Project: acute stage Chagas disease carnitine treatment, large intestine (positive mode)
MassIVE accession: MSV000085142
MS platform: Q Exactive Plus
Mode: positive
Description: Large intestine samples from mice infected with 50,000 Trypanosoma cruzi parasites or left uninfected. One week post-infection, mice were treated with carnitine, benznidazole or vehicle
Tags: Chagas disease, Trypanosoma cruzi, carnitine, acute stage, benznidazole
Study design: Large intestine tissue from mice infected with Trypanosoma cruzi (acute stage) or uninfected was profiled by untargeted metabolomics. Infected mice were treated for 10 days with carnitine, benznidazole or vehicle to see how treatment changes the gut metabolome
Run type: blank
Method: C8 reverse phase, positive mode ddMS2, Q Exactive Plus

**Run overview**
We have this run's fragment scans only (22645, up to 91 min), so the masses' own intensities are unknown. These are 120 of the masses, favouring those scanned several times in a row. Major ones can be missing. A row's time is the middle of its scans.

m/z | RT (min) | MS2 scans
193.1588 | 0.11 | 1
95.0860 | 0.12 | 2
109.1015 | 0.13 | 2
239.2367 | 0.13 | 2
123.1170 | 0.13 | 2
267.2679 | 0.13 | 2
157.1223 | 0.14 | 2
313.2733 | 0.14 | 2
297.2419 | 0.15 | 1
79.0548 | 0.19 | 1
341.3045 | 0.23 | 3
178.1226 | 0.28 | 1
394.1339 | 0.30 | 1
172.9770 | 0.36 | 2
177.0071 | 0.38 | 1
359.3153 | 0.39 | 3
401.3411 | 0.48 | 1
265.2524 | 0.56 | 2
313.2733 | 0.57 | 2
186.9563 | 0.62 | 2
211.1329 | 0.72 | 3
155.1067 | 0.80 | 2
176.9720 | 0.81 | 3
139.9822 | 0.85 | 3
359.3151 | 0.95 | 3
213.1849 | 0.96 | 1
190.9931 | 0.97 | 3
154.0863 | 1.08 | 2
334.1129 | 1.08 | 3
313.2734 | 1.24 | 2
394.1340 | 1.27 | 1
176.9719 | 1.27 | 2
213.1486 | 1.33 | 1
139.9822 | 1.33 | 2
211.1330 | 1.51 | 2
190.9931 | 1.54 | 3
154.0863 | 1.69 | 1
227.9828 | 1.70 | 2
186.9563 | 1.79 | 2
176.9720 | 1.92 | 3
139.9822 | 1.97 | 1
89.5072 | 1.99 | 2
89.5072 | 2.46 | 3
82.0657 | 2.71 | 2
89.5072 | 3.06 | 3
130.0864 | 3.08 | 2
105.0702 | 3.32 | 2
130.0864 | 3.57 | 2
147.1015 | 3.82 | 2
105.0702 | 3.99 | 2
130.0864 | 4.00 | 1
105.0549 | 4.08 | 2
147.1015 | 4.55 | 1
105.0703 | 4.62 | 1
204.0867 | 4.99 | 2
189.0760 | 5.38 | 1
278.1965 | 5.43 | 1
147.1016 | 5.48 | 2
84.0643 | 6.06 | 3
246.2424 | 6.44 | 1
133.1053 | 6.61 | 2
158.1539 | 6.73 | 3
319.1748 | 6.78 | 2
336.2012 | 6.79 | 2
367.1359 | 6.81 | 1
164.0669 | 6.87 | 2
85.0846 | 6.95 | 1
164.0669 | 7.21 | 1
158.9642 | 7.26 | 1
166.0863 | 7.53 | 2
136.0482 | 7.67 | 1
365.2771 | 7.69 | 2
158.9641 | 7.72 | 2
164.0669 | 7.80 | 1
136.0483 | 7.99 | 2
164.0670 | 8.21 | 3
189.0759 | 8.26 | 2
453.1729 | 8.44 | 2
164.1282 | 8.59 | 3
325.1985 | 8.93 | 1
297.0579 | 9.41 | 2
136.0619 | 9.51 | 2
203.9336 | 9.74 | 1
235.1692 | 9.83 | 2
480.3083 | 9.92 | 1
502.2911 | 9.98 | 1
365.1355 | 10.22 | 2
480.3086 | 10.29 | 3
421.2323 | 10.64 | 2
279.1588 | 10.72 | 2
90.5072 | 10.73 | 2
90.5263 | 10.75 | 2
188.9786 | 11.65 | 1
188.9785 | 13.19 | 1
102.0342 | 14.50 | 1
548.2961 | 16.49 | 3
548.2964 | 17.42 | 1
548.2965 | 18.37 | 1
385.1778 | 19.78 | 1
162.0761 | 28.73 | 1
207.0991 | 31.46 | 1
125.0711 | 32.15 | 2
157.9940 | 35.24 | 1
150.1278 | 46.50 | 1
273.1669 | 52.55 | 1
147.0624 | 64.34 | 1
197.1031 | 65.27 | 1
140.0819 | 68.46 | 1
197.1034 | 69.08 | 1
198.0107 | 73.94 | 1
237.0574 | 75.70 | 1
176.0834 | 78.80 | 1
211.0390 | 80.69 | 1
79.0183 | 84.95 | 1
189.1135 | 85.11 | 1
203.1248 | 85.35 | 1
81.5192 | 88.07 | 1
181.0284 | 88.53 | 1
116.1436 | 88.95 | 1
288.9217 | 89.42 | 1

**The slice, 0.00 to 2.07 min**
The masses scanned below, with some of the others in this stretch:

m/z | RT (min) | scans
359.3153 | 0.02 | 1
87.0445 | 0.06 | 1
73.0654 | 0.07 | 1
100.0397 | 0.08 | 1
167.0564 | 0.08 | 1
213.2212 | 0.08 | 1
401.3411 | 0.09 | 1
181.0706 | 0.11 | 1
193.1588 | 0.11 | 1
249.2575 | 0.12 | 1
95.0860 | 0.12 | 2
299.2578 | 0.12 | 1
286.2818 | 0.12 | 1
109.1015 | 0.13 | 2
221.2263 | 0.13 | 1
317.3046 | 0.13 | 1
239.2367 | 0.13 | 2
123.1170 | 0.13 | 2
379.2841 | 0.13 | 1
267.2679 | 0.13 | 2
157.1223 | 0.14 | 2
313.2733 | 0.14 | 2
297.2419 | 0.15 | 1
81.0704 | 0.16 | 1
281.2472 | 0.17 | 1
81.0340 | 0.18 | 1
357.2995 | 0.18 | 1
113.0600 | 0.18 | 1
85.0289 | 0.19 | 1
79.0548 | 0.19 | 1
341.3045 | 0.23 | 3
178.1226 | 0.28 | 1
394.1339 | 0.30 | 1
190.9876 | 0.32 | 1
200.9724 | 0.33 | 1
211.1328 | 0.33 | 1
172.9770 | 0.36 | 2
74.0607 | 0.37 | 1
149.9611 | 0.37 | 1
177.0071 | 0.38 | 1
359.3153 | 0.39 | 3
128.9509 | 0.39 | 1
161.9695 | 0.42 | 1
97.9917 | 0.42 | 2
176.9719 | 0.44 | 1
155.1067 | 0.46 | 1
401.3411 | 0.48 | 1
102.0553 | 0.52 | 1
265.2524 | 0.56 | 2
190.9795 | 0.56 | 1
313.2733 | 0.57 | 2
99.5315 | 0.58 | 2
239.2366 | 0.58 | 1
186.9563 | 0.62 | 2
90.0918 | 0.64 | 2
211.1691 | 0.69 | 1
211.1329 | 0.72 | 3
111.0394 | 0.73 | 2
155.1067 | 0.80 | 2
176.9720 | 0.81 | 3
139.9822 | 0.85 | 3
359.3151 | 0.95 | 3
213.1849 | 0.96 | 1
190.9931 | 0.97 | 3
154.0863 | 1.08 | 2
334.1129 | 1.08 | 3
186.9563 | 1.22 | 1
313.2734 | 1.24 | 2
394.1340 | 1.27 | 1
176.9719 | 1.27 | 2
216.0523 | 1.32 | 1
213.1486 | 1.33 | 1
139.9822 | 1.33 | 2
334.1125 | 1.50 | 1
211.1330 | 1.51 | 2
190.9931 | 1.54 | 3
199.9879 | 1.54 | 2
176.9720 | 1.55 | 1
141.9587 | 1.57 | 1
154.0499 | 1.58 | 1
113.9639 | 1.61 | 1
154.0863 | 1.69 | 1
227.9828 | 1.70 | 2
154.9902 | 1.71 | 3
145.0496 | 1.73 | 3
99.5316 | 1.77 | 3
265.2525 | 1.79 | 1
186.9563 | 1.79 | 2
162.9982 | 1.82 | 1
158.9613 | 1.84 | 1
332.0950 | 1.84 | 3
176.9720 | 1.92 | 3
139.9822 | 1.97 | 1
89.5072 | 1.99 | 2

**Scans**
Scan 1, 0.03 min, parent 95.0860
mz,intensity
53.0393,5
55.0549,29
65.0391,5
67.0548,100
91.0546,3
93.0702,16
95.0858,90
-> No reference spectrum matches. No confident formula. Mass differences fit C2H4 to 67.0548. By mass alone: 93.0702 C7H9+.

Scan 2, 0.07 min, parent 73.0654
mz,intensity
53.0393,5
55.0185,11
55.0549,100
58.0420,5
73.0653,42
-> Best ion formula, uncertain: C4H9O+. Confidence 0.83.
Ranked candidates for C4H8O [M+H]+:
  0.18 2-methylpropanal, CC(C)C=O
  0.14 Butanone, CCC(C)=O
  0.06 Butanal, CCCC=O
  0.62 something else
Peak assignments:
  73.0653 precursor
  55.0549 C4H7+ loss of H2O

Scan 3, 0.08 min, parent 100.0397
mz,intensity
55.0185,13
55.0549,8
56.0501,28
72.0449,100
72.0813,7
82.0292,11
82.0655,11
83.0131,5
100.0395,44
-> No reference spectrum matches. No confident formula. Mass differences fit H2O to 82.0292, CO to 72.0449, CO2 to 56.0501, CH3NO to 55.0185. By mass alone: 82.0292 C4H4NO+, 72.0449 C3H6NO+.

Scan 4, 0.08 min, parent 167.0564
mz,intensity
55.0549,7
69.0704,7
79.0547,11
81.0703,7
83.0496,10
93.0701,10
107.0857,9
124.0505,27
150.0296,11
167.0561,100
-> Likely formula C6H6N4O2 ([M+H]+, ion C6H7N4O2+).

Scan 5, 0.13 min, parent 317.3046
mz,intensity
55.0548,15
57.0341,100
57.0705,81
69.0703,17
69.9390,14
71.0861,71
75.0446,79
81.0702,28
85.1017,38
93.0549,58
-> A weak lead: MG O-16:0, C19H40O3, [M+H]+. Confidence 0.52.
Peak assignments:
  93.0549 C3H9O3+
  85.1017 C6H13+
  81.0702 C6H9+
  75.0446 C3H7O2+
  71.0861 C5H11+
  69.0703 C5H9+
  57.0705 C4H9+
  57.0341 C3H5O+
  55.0548 C4H7+

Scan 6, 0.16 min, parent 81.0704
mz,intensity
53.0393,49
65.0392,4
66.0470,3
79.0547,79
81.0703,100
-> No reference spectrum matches. No confident formula. Mass differences fit C2H4 to 53.0393. By mass alone: 79.0547 C6H7+.

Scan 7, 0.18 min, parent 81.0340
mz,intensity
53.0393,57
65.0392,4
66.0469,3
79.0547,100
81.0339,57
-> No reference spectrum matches. No confident formula. Mass differences fit CO to 53.0393.

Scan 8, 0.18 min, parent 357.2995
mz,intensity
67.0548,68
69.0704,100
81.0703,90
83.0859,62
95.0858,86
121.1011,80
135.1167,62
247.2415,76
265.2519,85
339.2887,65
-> A weak lead: MG 18:1, C21H40O4, [M+H]+. Confidence 0.51.
Peak assignments:
  339.2887 C21H39O3+ loss of H2O
  265.2519 C18H33O+ loss of C3H8O3
  247.2415 C18H31+
  135.1167 C10H15+
  121.1011 C9H13+
  95.0858 C7H11+
  83.0859 C6H11+
  81.0703 C6H9+
  69.0704 C5H9+
  67.0548 C5H7+

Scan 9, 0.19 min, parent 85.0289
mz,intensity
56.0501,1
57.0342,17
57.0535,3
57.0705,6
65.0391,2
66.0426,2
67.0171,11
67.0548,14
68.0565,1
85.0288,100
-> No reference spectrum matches. No confident formula. Mass differences fit CO to 57.0342.

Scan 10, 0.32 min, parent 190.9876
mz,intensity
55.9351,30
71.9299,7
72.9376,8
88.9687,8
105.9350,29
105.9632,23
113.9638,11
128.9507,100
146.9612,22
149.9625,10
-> Likely inorganic or metal-containing ion. Confidence 0.80.

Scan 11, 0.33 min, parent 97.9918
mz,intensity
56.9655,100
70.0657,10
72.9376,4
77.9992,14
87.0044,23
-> Reads as magnesium adduct ion (MgC2H4NS+). Confidence 0.91.

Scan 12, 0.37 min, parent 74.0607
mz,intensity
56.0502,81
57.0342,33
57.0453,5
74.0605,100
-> Best ion formula, uncertain: C3H8NO+. Confidence 0.89.
Ranked candidates for C3H7NO [M+H]+:
  0.15 2-aminoprop-2-en-1-ol, C=C(N)CO
  0.11 N-Methylacetamide, CNC(C)=O
  0.09 Propanamide, CCC(N)=O
  0.08 3-aminoprop-2-en-1-ol, NC=CCO
  0.07 Aminoacetone, CC(=O)CN
  0.50 something else
Peak assignments:
  74.0605 precursor
  57.0342 C3H5O+ loss of NH3
  56.0502 C3H6N+ loss of H2O

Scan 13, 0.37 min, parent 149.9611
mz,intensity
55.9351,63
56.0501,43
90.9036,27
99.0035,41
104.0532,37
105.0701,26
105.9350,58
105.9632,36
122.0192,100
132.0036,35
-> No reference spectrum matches. No confident formula.

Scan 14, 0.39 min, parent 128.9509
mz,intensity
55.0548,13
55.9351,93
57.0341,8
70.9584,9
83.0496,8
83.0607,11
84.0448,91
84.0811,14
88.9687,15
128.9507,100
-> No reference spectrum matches. No confident formula.

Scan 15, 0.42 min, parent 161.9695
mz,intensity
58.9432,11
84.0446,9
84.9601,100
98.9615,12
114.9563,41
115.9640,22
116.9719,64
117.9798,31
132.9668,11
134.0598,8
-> Likely inorganic or metal-containing ion. Confidence 0.80.

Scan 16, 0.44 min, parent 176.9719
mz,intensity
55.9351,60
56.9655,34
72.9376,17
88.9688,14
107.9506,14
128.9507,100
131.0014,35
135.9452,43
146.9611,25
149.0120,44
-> Likely inorganic or metal-containing ion. Confidence 0.80.

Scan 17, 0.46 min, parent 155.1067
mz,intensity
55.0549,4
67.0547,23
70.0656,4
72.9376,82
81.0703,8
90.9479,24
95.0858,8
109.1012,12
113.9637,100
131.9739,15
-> Likely formula C9H14O2 ([M+H]+, ion C9H15O2+). Some main peaks are unassigned, so the spectrum may be mixed.

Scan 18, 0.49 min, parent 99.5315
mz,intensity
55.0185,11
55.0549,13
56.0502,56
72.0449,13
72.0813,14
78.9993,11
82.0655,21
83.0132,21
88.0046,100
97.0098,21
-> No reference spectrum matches. No confident formula.

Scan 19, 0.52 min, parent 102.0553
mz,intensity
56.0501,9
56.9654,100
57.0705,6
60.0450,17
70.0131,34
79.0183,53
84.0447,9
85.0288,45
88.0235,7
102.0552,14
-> Best ion formula, uncertain: C4H8NO2+. Some main peaks are unassigned, so the spectrum may be mixed.

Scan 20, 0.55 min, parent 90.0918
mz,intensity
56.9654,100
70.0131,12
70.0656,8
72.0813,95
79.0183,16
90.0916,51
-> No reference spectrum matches. No confident formula. Mass differences fit H2O to 72.0813.

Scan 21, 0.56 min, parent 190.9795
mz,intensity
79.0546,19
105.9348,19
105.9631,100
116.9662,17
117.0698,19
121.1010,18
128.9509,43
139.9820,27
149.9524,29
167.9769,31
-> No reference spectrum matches. No confident formula.

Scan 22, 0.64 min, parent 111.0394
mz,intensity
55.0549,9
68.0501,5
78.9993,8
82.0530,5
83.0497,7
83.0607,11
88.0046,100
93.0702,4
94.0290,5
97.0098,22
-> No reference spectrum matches. No confident formula.

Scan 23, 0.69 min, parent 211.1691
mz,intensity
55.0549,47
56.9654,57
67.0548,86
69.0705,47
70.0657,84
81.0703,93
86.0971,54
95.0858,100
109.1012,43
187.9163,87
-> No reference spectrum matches. No confident formula. By mass alone: 109.1012 C8H13+, 95.0858 C7H11+, 81.0703 C6H9+.

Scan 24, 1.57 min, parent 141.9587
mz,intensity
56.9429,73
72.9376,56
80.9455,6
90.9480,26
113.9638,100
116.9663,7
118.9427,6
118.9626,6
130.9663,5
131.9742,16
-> Likely inorganic or metal-containing ion. Confidence 0.80.

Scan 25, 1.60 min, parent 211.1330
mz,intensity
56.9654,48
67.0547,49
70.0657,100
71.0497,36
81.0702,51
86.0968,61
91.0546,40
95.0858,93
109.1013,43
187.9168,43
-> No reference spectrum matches. No confident formula. By mass alone: 109.1013 C8H13+, 95.0858 C7H11+, 91.0546 C7H7+, 86.0968 C5H12N+, 81.0702 C6H9+, 67.0547 C5H7+.

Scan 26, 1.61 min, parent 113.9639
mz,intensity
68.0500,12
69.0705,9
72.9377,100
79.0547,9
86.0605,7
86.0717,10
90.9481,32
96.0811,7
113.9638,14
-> Reads as iron adduct ion (FeC2H4NO+). Confidence 0.97.

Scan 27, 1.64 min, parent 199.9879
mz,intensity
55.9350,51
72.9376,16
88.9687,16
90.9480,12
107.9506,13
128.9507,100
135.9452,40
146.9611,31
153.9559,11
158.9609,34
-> Likely inorganic or metal-containing ion. Confidence 0.80.

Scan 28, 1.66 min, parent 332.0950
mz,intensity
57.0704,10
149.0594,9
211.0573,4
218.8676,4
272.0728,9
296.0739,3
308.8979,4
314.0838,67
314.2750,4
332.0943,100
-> [M+Na]+ of C11H19NO9; probably N-acetylneuraminate, CC(=O)NC1C(O)CC(O)(C(=O)O)OC1C(O)C(O)CO or a near isomer. Confidence 0.77.
Ranked candidates for C11H19NO9 [M+Na]+:
  0.48 N-acetylneuraminate, CC(=O)NC1C(O)CC(O)(C(=O)O)OC1C(O)C(O)CO
  0.08 Aceneuramic acid, CC(=O)NC(C(O)CC(=O)C(=O)O)C(O)C(O)C(O)CO
  0.08 O=CCNC(C(O)CC(=O)C(=O)O)C(O)C(O)C(O)CO
  0.06 CC(=O)NC1C(O)CC(O)(C(=O)O)OC(C(O)CO)C1O
  0.30 something else
Peak assignments:
  332.0943 precursor
  314.0838 C11H17NNaO8+ loss of H2O
  211.0573 C8H12NaO5+ loss of C3H7NO4
  149.0594 C9H9O2+
  57.0704 C4H9+

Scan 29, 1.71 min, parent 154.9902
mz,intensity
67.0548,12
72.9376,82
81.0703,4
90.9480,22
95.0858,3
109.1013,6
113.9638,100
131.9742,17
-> Likely inorganic or metal-containing ion. Confidence 0.80.

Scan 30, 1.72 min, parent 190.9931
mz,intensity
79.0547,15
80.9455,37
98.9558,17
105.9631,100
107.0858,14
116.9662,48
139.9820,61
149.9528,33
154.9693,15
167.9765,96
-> Likely inorganic or metal-containing ion. Confidence 0.80.

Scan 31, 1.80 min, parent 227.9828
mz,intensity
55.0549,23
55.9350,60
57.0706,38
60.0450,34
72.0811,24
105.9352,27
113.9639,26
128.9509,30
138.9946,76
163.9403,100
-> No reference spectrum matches. No confident formula.

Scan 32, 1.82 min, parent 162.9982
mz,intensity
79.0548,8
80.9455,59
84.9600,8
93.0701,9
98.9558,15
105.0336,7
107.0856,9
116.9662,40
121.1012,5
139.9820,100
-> Likely inorganic or metal-containing ion. A better scan would help confirm this. Confidence 0.78.

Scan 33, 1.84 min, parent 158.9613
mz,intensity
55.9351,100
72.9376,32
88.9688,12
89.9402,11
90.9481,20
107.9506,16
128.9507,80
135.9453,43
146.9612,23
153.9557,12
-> Likely salt cluster ion. Confidence 0.80.

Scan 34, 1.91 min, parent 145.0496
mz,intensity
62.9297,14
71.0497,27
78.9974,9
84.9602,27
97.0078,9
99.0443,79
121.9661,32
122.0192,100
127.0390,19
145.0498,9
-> Ion formula C6H9O4+; adduct and structure open. Some main peaks are unassigned, so the spectrum may be mixed.

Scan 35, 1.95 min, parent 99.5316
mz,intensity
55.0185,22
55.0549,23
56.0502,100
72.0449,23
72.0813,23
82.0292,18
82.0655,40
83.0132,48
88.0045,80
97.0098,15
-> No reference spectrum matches. No confident formula.

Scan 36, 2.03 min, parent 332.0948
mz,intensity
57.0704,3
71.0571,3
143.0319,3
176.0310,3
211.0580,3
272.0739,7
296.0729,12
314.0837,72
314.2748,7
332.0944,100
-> Tentatively CC(=O)NC1CC(O)(C(=O)O)OC(C(O)C(O)CO)C1O or a related isomer (C11H19NO9, [M+Na]+). Confidence 0.52.
Peak assignments:
  332.0944 precursor
  314.0837 C11H17NNaO8+ loss of H2O
  272.0739 C9H15NNaO7+ loss of C2H4O2
  211.0580 C8H12NaO5+ loss of C3H7NO4

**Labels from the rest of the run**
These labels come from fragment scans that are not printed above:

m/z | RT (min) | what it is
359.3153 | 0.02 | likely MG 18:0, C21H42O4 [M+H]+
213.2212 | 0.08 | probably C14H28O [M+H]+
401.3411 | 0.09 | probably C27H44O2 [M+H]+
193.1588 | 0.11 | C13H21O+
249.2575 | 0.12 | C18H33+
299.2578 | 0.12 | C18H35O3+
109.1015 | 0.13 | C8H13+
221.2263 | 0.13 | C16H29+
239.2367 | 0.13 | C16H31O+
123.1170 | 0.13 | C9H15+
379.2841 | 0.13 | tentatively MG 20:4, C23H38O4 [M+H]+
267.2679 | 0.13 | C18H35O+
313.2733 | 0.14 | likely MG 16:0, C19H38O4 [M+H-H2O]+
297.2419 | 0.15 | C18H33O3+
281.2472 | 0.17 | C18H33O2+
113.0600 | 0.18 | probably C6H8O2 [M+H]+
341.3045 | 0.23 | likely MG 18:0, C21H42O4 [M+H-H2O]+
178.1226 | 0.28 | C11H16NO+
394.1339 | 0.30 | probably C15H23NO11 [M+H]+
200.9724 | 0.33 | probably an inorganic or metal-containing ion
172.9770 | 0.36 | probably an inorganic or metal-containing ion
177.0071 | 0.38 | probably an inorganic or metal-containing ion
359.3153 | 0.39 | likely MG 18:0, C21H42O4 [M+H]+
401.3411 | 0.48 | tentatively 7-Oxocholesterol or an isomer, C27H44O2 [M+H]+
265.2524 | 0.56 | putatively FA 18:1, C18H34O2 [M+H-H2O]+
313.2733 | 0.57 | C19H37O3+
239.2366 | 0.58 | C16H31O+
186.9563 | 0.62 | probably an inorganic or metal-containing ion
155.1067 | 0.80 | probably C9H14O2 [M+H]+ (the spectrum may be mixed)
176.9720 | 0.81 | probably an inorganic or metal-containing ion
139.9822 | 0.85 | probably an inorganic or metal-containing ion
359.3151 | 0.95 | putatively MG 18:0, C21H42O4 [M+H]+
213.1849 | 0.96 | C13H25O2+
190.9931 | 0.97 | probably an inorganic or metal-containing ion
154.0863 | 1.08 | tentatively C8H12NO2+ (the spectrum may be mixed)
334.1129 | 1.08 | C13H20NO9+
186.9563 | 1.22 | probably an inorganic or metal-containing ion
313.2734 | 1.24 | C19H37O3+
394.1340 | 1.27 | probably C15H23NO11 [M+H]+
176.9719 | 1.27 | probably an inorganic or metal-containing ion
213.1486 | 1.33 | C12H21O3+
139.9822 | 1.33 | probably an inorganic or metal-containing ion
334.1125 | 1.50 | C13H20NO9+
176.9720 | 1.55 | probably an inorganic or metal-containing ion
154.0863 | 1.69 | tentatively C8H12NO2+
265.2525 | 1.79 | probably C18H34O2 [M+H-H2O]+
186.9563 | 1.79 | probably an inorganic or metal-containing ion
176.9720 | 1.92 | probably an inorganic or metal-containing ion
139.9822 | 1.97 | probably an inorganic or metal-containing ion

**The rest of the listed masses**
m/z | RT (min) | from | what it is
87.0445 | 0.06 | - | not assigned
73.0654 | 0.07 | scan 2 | tentatively C4H9O+
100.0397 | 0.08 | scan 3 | not assigned
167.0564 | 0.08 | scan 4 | probably C6H6N4O2 [M+H]+
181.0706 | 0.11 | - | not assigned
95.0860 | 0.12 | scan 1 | not assigned
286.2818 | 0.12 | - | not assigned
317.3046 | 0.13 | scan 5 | tentatively MG O-16:0, C19H40O3 [M+H]+
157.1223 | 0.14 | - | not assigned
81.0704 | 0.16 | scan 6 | not assigned
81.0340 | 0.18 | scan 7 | not assigned
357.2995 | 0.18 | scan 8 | tentatively MG 18:1, C21H40O4 [M+H]+
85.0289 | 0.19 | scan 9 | not assigned
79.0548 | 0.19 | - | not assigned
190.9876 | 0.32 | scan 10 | probably an inorganic or metal-containing ion
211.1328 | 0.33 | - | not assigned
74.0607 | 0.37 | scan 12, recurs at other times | tentatively C3H8NO+ (perhaps background, or a peak's tail)
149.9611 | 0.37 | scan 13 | not assigned
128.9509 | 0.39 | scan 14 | not assigned
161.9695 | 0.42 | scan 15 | probably an inorganic or metal-containing ion
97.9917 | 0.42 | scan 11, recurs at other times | probably a magnesium adduct ion (perhaps background, or a peak's tail)
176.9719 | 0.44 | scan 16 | probably an inorganic or metal-containing ion
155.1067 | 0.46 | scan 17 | probably C9H14O2 [M+H]+ (the spectrum may be mixed)
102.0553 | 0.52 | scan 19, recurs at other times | tentatively C4H8NO2+ (the spectrum may be mixed) (perhaps background, or a peak's tail)
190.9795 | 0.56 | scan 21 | not assigned
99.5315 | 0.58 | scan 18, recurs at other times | not assigned (perhaps background, or a peak's tail)
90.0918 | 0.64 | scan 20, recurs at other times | not assigned (perhaps background, or a peak's tail)
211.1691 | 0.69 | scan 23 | not assigned
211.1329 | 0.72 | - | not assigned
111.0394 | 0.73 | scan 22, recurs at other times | not assigned (perhaps background, or a peak's tail)
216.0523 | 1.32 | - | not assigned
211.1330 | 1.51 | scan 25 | not assigned
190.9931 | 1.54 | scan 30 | probably an inorganic or metal-containing ion
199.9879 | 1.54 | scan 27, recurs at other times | probably an inorganic or metal-containing ion (perhaps background, or a peak's tail)
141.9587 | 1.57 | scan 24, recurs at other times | probably an inorganic or metal-containing ion (perhaps background, or a peak's tail)
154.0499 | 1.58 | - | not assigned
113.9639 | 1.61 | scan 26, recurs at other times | probably an iron adduct ion (perhaps background, or a peak's tail)
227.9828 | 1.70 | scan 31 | not assigned
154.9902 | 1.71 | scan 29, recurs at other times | probably an inorganic or metal-containing ion (perhaps background, or a peak's tail)
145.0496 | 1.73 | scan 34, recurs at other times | probably C6H9O4+ (the spectrum may be mixed) (perhaps background, or a peak's tail)
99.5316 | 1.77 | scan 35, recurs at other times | not assigned (perhaps background, or a peak's tail)
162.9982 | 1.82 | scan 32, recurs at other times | probably an inorganic or metal-containing ion (perhaps background, or a peak's tail)
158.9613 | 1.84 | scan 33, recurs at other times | probably a salt cluster ion (perhaps background, or a peak's tail)
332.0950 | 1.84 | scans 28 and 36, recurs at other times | likely N-acetylneuraminate or an isomer, C11H19NO9 [M+Na]+ (perhaps background, or a peak's tail)
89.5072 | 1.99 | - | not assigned